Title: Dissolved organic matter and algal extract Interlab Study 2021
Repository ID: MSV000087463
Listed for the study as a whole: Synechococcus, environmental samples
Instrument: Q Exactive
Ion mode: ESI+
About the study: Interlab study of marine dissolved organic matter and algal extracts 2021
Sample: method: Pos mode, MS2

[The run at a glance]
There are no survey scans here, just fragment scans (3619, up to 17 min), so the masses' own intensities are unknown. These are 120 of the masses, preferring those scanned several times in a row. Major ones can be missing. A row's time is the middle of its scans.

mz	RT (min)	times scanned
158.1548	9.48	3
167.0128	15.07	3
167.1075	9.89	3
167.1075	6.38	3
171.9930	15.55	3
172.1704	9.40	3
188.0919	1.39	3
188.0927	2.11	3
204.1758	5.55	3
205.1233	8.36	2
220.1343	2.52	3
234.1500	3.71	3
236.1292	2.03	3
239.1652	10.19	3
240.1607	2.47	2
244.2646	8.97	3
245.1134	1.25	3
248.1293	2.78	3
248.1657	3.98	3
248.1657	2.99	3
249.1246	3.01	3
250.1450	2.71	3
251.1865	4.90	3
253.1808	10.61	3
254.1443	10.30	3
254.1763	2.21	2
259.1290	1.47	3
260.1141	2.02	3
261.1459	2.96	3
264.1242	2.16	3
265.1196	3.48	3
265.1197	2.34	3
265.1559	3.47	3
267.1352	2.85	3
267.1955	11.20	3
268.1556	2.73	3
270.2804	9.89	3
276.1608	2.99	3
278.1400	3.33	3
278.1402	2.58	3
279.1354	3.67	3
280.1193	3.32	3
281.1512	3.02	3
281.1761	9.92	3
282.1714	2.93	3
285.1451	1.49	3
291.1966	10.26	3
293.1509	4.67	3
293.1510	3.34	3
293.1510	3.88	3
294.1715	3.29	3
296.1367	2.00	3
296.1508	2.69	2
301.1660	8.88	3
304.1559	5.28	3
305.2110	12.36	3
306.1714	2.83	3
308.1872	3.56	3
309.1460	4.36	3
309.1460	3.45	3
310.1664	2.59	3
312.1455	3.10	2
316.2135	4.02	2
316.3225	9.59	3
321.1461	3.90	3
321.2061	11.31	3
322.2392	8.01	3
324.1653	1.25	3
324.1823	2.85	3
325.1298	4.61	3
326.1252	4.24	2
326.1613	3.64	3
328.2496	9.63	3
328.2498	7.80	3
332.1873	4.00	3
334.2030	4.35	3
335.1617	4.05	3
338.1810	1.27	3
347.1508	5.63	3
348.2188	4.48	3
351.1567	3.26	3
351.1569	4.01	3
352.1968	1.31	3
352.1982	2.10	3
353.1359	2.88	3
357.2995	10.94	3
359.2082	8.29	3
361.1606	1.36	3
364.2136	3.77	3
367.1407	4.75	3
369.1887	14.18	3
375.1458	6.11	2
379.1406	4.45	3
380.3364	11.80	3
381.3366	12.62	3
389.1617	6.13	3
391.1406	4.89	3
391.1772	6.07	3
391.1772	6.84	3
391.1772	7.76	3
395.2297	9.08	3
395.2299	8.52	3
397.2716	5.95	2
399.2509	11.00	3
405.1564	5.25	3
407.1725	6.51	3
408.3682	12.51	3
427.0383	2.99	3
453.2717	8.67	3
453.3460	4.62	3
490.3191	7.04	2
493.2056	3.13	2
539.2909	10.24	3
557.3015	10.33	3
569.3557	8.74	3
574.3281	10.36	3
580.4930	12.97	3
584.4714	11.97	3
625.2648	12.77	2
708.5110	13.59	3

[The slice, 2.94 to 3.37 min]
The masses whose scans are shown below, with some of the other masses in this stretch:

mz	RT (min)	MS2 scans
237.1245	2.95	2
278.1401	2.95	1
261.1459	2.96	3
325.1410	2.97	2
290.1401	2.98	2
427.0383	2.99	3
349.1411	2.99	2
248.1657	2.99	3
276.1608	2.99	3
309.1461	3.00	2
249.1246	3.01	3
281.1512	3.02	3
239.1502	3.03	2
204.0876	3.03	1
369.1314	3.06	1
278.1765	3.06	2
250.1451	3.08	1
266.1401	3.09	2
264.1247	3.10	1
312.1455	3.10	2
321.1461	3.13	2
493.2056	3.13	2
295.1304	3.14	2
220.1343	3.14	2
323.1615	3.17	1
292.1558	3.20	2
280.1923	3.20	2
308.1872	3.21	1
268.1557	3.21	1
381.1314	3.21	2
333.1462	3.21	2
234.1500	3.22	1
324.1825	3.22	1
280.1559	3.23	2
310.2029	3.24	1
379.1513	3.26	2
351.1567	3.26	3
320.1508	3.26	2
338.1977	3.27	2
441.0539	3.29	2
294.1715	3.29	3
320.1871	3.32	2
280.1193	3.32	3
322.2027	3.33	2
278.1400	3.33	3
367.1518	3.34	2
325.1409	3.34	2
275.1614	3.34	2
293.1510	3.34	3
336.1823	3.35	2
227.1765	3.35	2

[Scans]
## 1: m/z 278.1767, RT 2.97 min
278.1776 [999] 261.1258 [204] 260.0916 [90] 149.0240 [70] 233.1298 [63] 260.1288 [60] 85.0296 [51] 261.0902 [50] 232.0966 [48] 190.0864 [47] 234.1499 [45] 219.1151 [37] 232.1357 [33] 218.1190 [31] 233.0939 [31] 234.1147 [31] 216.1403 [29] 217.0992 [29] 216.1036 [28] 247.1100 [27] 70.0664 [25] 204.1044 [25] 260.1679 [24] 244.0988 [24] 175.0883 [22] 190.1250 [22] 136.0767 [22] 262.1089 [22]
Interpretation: Best ion formula, uncertain: C16H24NO3+.

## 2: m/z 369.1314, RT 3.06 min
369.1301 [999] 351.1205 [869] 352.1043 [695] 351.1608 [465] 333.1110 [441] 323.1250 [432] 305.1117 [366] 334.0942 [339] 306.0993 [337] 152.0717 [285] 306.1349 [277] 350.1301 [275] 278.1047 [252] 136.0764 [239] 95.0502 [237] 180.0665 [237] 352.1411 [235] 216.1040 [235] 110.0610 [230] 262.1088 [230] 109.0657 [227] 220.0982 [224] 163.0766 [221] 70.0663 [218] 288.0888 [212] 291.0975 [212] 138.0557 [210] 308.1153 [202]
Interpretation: Best ion formula, uncertain: C16H21N2O8+.
Peak assignments:
  70.0663 C4H8N+
  95.0502 C6H7O+
  109.0657 C7H9O+
  110.0610 C6H8NO+
  136.0764 C8H10NO+
  138.0557 C7H8NO2+
  152.0717 C8H10NO2+
  163.0766 C10H11O2+
  180.0665 C9H10NO3+
  216.1040 C13H14NO2+
  220.0982 C12H14NO3+
  262.1088 C14H16NO4+
  278.1047 C14H16NO5+ (C2H5NO3 lost)
  288.0888 C15H14NO5+
  291.0975 C11H17NO8+•
  305.1117 C12H19NO8+•
  306.0993 C15H16NO6+ (CH5NO2 lost)
  308.1153 C15H18NO6+ (CH3NO2 lost)
  323.1250 C15H19N2O6+ (CH2O2 lost)
  333.1110 C16H17N2O6+ (2 H2O lost)
  334.0942 C16H16NO7+ (H2O + NH3 lost)
  351.1205 C16H19N2O7+ (H2O lost)
  352.1043 C16H18NO8+ (NH3 lost)
  369.1301 C16H21N2O8+ (precursor)

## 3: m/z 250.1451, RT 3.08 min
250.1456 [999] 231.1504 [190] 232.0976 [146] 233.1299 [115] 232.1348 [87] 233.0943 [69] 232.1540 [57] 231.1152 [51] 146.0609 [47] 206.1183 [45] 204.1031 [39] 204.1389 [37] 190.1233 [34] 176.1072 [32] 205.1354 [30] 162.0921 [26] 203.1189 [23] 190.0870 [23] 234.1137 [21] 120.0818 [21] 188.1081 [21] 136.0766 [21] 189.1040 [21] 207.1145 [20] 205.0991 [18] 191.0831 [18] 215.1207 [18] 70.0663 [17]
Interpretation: The ion is C14H20NO3+.

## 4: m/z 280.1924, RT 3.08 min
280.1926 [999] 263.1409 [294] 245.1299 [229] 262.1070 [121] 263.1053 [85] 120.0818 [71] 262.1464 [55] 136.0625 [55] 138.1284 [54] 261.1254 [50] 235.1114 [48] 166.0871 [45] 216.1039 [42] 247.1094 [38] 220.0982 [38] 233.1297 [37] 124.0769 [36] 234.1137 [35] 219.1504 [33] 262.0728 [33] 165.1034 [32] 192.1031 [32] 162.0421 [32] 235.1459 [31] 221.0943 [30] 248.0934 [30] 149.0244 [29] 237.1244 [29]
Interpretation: Best ion formula, uncertain: C16H26NO3+.

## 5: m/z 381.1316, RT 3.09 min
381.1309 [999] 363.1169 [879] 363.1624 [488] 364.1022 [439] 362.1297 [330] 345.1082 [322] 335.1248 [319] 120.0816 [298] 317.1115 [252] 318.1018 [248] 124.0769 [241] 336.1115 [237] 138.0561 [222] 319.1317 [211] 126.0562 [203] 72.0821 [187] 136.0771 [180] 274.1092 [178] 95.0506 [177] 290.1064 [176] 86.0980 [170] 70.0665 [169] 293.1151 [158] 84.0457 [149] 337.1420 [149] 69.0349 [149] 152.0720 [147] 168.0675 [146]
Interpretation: Best ion formula, uncertain: C17H21N2O8+.
Peak assignments:
  69.0349 C4H5O+
  70.0665 C4H8N+
  72.0821 C4H10N+
  84.0457 C4H6NO+
  95.0506 C6H7O+
  120.0816 C8H10N+
  124.0769 C7H10NO+
  126.0562 C6H8NO2+
  136.0771 C8H10NO+
  138.0561 C7H8NO2+
  152.0720 C8H10NO2+
  168.0675 C8H10NO3+
  274.1092 C15H16NO4+
  293.1151 C14H17N2O5+ (C3H4O3 lost)
  317.1115 C13H19NO8+•
  319.1317 C16H19N2O5+ (CH2O3 lost)
  335.1248 C16H19N2O6+ (CH2O2 lost)
  336.1115 C16H18NO7+ (CH3NO lost)
  337.1420 C16H21N2O6+ (CO2 lost)
  381.1309 C17H21N2O8+ (precursor)

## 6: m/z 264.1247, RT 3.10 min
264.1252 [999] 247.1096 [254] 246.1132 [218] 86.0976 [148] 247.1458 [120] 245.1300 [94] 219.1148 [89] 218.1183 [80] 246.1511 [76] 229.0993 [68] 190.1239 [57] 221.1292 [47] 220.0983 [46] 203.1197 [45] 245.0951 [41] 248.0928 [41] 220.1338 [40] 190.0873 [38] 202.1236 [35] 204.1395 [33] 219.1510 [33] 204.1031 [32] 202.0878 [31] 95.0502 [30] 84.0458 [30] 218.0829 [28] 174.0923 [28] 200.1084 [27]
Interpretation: Best ion formula, uncertain: C14H18NO4+.
Peak assignments:
  84.0458 C4H6NO+
  86.0976 C5H12N+
  95.0502 C6H7O+
  174.0923 C11H12NO+ (C3H6O3 lost)
  190.0873 C11H12NO2+ (C3H6O2 lost)
  190.1239 C12H16NO+ (C2H2O3 lost)
  200.1084 C13H14NO+ (CH2O2 + H2O lost)
  202.0878 C12H12NO2+ (C2H6O2 lost)
  202.1236 C13H16NO+ (CH2O3 lost)
  204.1031 C12H14NO2+ (C2H4O2 lost)
  218.0829 C12H12NO3+ (C2H6O lost)
  218.1183 C13H16NO2+ (CH2O2 lost)
  220.0983 C12H14NO3+ (C2H4O lost)
  220.1338 C13H18NO2+ (CO2 lost)
  246.1132 C14H16NO3+ (H2O lost)
  248.0928 C13H14NO4+ (CH4 lost)
  264.1252 C14H18NO4+ (precursor)

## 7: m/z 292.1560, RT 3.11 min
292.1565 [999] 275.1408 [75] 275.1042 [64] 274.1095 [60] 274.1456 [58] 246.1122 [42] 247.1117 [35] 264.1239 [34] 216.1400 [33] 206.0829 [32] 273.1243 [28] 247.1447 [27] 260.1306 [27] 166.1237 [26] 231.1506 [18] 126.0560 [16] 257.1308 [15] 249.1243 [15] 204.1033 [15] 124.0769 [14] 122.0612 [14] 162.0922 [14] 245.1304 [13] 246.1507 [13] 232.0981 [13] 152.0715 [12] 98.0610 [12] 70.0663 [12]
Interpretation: Best ion formula, uncertain: C16H22NO4+.
Peak assignments:
  70.0663 C4H8N+
  98.0610 C5H8NO+
  122.0612 C7H8NO+
  124.0769 C7H10NO+
  126.0560 C6H8NO2+
  152.0715 C8H10NO2+
  162.0922 C10H12NO+
  166.1237 C10H16NO+
  204.1033 C12H14NO2+ (C4H8O2 lost)
  206.0829 C11H12NO3+ (C5H10O lost)
  216.1400 C14H18NO+ (C2H4O3 lost)
  232.0981 C13H14NO3+ (C3H8O lost)
  246.1507 C15H20NO2+ (CH2O2 lost)
  260.1306 C15H18NO3+ (CH4O lost)
  264.1239 C14H18NO4+ (C2H4 lost)
  274.1456 C16H20NO3+ (H2O lost)
  292.1565 C16H22NO4+ (precursor)

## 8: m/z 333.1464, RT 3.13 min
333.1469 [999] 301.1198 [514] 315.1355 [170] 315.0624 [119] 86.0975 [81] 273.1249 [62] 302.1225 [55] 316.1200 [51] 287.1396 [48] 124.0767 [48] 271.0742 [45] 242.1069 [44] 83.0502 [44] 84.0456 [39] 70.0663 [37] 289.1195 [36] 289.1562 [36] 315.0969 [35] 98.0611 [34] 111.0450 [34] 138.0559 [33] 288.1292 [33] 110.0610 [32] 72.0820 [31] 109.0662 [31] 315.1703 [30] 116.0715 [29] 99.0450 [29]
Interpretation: Best ion formula, uncertain: C17H21N2O5+.
Peak assignments:
  70.0663 C4H8N+
  72.0820 C4H10N+
  83.0502 C5H7O+
  84.0456 C4H6NO+
  86.0975 C5H12N+
  98.0611 C5H8NO+
  99.0450 C5H7O2+
  109.0662 C7H9O+
  110.0610 C6H8NO+
  111.0450 C6H7O2+
  116.0715 C5H10NO2+
  124.0767 C7H10NO+
  138.0559 C7H8NO2+
  271.0742 C14H11N2O4+
  273.1249 C15H17N2O3+ (C2H4O2 lost)
  287.1396 C16H19N2O3+ (CH2O2 lost)
  289.1195 C15H17N2O4+ (C2H4O lost)
  289.1562 C16H21N2O3+ (CO2 lost)
  301.1198 C16H17N2O4+ (CH4O lost)
  315.1355 C17H19N2O4+ (H2O lost)
  316.1200 C17H18NO5+ (NH3 lost)
  333.1469 C17H21N2O5+ (precursor)

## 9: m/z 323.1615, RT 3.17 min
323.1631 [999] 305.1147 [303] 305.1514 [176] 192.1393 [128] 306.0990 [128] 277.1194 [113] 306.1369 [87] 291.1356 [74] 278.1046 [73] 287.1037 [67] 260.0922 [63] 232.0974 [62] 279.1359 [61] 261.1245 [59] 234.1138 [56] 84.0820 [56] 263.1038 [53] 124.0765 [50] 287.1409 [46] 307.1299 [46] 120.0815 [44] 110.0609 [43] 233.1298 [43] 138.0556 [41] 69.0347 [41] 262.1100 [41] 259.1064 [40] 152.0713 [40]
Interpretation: Best ion formula, uncertain: C16H23N2O5+. Another ion of the same compound would help confirm this.
Peak assignments:
  69.0347 C4H5O+
  84.0820 C5H10N+
  110.0609 C6H8NO+
  120.0815 C8H10N+
  124.0765 C7H10NO+
  138.0556 C7H8NO2+
  152.0713 C8H10NO2+
  192.1393 C12H18NO+
  232.0974 C13H14NO3+ (C3H9NO2 lost)
  233.1298 C13H17N2O2+ (C3H6O3 lost)
  234.1138 C13H16NO3+ (C3H7NO2 lost)
  260.0922 C14H14NO4+
  261.1245 C14H17N2O3+ (C2H6O2 lost)
  262.1100 C14H16NO4+ (C2H7NO lost)
  263.1038 C13H15N2O4+ (C3H8O lost)
  277.1194 C14H17N2O4+ (C2H6O lost)
  278.1046 C14H16NO5+ (C2H7N lost)
  279.1359 C14H19N2O4+ (C2H4O lost)
  287.1409 C16H19N2O3+ (2 H2O lost)
  291.1356 C15H19N2O4+ (CH4O lost)
  305.1514 C16H21N2O4+ (H2O lost)
  306.1369 C16H20NO5+ (NH3 lost)
  307.1299 C15H19N2O5+ (CH4 lost)
  323.1631 C16H23N2O5+ (precursor)

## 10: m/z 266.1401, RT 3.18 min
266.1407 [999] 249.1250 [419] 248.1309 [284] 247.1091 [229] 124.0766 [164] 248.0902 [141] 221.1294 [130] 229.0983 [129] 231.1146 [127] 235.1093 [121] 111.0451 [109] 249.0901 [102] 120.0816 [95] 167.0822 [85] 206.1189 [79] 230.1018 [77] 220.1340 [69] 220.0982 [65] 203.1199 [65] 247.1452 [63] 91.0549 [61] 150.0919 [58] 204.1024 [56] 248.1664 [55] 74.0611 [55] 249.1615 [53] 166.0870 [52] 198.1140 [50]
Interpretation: Best ion formula, uncertain: C14H20NO4+.

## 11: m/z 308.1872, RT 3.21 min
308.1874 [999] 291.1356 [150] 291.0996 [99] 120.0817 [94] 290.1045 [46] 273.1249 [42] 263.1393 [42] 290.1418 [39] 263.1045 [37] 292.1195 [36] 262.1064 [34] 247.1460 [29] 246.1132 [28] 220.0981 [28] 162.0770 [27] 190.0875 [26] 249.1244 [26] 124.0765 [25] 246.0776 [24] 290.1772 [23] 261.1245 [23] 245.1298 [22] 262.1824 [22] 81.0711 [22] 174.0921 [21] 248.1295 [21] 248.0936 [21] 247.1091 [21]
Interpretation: Best ion formula, uncertain: C17H26NO4+. This spectrum alone may not be enough to confirm it.

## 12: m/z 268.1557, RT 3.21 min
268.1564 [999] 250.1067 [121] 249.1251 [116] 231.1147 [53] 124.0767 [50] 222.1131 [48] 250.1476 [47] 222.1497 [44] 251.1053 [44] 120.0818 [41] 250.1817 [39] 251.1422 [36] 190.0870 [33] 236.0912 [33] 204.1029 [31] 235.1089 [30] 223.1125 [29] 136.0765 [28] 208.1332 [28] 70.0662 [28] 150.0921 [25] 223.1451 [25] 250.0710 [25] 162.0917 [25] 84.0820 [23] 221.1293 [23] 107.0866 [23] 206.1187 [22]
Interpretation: Likely formula C14H21NO4 ([M+H]+, ion C14H22NO4+).

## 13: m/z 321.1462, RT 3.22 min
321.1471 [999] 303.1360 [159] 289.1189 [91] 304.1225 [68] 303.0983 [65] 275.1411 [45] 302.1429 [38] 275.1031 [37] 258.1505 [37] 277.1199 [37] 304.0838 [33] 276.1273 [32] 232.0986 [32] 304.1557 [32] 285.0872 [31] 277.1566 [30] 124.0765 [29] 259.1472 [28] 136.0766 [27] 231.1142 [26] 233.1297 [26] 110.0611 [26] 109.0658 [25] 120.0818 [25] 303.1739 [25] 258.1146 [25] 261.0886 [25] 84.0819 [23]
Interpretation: Likely formula C16H20N2O5 ([M+H]+, ion C16H21N2O5+).
Peak assignments:
  84.0819 C5H10N+
  109.0658 C7H9O+
  110.0611 C6H8NO+
  120.0818 C8H10N+
  124.0765 C7H10NO+
  136.0766 C8H10NO+
  231.1142 C13H15N2O2+ (C3H6O3 lost)
  232.0986 C13H14NO3+ (C3H7NO2 lost)
  233.1297 C13H17N2O2+ (C3H4O3 lost)
  258.1146 C15H16NO3+ (CH5NO2 lost)
  261.0886 C13H13N2O4+ (C3H8O lost)
  275.1031 C14H15N2O4+ (C2H6O lost)
  275.1411 C15H19N2O3+ (CH2O2 lost)
  277.1199 C14H17N2O4+ (C2H4O lost)
  277.1566 C15H21N2O3+ (CO2 lost)
  289.1189 C15H17N2O4+ (CH4O lost)
  303.1360 C16H19N2O4+ (H2O lost)
  321.1471 C16H21N2O5+ (precursor)

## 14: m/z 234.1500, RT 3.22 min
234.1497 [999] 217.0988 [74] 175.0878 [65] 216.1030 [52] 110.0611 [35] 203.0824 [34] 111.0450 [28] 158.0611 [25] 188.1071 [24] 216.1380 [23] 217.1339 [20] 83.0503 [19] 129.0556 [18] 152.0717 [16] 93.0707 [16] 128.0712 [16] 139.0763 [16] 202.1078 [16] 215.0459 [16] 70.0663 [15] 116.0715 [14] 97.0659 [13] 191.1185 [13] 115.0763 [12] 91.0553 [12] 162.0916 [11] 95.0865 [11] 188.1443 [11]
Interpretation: Best ion formula, uncertain: C14H20NO2+.

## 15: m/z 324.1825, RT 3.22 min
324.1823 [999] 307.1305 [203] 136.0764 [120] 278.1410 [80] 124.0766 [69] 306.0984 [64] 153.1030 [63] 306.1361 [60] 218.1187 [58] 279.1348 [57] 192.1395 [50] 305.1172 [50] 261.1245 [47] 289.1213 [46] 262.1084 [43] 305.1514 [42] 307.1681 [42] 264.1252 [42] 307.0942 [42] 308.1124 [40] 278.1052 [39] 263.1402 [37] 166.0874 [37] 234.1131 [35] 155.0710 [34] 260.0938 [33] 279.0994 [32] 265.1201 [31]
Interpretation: Best ion formula, uncertain: C17H26NO5+. Another ion of the same compound would help confirm this.

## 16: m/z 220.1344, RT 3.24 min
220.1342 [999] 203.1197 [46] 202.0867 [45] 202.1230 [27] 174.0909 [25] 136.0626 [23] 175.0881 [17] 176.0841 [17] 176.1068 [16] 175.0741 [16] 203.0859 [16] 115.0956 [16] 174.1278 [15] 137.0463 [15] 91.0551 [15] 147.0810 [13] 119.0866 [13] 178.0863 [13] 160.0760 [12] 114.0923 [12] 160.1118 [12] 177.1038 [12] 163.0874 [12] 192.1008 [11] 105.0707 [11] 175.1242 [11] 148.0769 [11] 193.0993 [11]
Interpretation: Likely formula C13H17NO2 ([M+H]+, ion C13H18NO2+).

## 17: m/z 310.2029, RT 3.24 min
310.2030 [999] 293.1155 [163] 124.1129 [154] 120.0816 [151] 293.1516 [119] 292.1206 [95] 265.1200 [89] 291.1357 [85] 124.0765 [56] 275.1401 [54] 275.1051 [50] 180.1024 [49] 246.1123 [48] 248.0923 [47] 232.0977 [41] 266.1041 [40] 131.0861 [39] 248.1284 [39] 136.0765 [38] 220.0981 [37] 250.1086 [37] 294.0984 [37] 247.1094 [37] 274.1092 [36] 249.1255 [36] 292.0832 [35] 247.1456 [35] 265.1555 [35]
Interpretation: Low-mass fragments fit 136.0765 C8H10NO+, 131.0861 C10H11+, 124.1129 C8H14N+, 124.0765 C7H10NO+, 120.0816 C8H10N+. Possible markers: 136.0765 (tyrosine immonium), 120.0816 (phenylalanine immonium).

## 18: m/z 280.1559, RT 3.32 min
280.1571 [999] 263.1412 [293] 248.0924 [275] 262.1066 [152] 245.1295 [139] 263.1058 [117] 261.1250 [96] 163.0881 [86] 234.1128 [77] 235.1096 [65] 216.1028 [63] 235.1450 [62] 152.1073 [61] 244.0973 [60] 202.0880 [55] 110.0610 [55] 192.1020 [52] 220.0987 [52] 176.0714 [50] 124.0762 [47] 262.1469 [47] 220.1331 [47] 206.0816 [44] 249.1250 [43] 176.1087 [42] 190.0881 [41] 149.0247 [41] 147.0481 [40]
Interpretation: Best ion formula, uncertain: C15H22NO4+. A better scan would help confirm this.

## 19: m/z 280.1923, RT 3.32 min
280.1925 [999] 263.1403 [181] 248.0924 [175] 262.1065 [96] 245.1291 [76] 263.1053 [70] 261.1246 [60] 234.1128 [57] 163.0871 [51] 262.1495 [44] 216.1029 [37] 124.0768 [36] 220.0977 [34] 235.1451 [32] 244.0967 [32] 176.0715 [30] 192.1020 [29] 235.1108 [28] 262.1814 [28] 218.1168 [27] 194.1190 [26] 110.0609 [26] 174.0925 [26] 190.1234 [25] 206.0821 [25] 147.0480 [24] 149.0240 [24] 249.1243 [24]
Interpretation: Mass differences fit H2O to 262.1814. Low-mass fragments fit 124.0768 C7H10NO+, 110.0609 C6H8NO+.

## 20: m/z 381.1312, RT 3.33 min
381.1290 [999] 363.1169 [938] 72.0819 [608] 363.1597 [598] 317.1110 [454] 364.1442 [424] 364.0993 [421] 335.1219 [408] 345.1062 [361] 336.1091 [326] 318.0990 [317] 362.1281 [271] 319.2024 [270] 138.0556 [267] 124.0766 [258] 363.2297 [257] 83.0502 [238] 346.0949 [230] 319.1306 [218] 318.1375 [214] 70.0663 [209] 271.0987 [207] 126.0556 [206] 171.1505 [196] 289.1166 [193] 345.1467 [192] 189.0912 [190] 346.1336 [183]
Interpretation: Mass differences fit H2O + NH3 to 346.0949, CH3NO to 336.1091. Low-mass fragments fit 171.1505 C9H19N2O+, 124.0766 C7H10NO+, 83.0502 C5H7O+, 72.0819 C4H10N+, 70.0663 C4H8N+. Possible markers: 70.0663 (proline immonium).

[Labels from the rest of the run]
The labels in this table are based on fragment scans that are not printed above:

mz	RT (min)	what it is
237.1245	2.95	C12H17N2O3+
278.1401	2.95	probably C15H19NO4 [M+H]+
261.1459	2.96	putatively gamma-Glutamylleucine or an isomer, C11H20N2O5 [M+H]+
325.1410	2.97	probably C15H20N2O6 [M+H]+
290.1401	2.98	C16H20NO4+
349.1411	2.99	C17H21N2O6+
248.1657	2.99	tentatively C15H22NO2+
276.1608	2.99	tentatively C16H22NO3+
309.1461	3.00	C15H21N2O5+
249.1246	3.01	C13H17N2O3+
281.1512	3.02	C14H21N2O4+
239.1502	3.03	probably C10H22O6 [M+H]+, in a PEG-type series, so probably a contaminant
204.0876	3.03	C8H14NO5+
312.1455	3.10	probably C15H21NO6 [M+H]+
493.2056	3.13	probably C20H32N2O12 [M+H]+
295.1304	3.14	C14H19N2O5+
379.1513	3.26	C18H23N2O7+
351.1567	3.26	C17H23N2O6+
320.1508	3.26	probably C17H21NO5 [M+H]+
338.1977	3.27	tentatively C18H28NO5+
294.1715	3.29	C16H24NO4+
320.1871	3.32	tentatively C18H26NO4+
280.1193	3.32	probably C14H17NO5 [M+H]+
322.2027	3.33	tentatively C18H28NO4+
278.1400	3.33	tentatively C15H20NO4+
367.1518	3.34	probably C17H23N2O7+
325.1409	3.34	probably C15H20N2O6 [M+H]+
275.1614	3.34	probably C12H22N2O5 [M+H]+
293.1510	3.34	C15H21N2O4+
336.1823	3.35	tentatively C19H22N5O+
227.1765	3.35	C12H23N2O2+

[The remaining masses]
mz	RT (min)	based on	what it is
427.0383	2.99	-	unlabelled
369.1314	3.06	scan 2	tentatively C16H21N2O8+
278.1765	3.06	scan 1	tentatively C16H24NO3+
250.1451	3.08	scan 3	probably C14H20NO3+
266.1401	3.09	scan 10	tentatively C14H20NO4+
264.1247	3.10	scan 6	tentatively C14H18NO4+
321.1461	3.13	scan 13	probably C16H20N2O5 [M+H]+
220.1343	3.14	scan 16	probably C13H17NO2 [M+H]+
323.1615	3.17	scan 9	tentatively C16H23N2O5+
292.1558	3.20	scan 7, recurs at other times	tentatively C16H22NO4+ (perhaps background, or a peak's tail)
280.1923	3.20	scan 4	tentatively C16H26NO3+
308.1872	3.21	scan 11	tentatively C17H26NO4+
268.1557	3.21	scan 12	probably C14H21NO4 [M+H]+
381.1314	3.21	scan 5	tentatively C17H21N2O8+
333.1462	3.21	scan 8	tentatively C17H21N2O5+
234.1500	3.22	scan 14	tentatively C14H20NO2+
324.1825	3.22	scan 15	tentatively C17H26NO5+
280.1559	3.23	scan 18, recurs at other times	tentatively C15H22NO4+ (perhaps background, or a peak's tail)
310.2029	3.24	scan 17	unlabelled
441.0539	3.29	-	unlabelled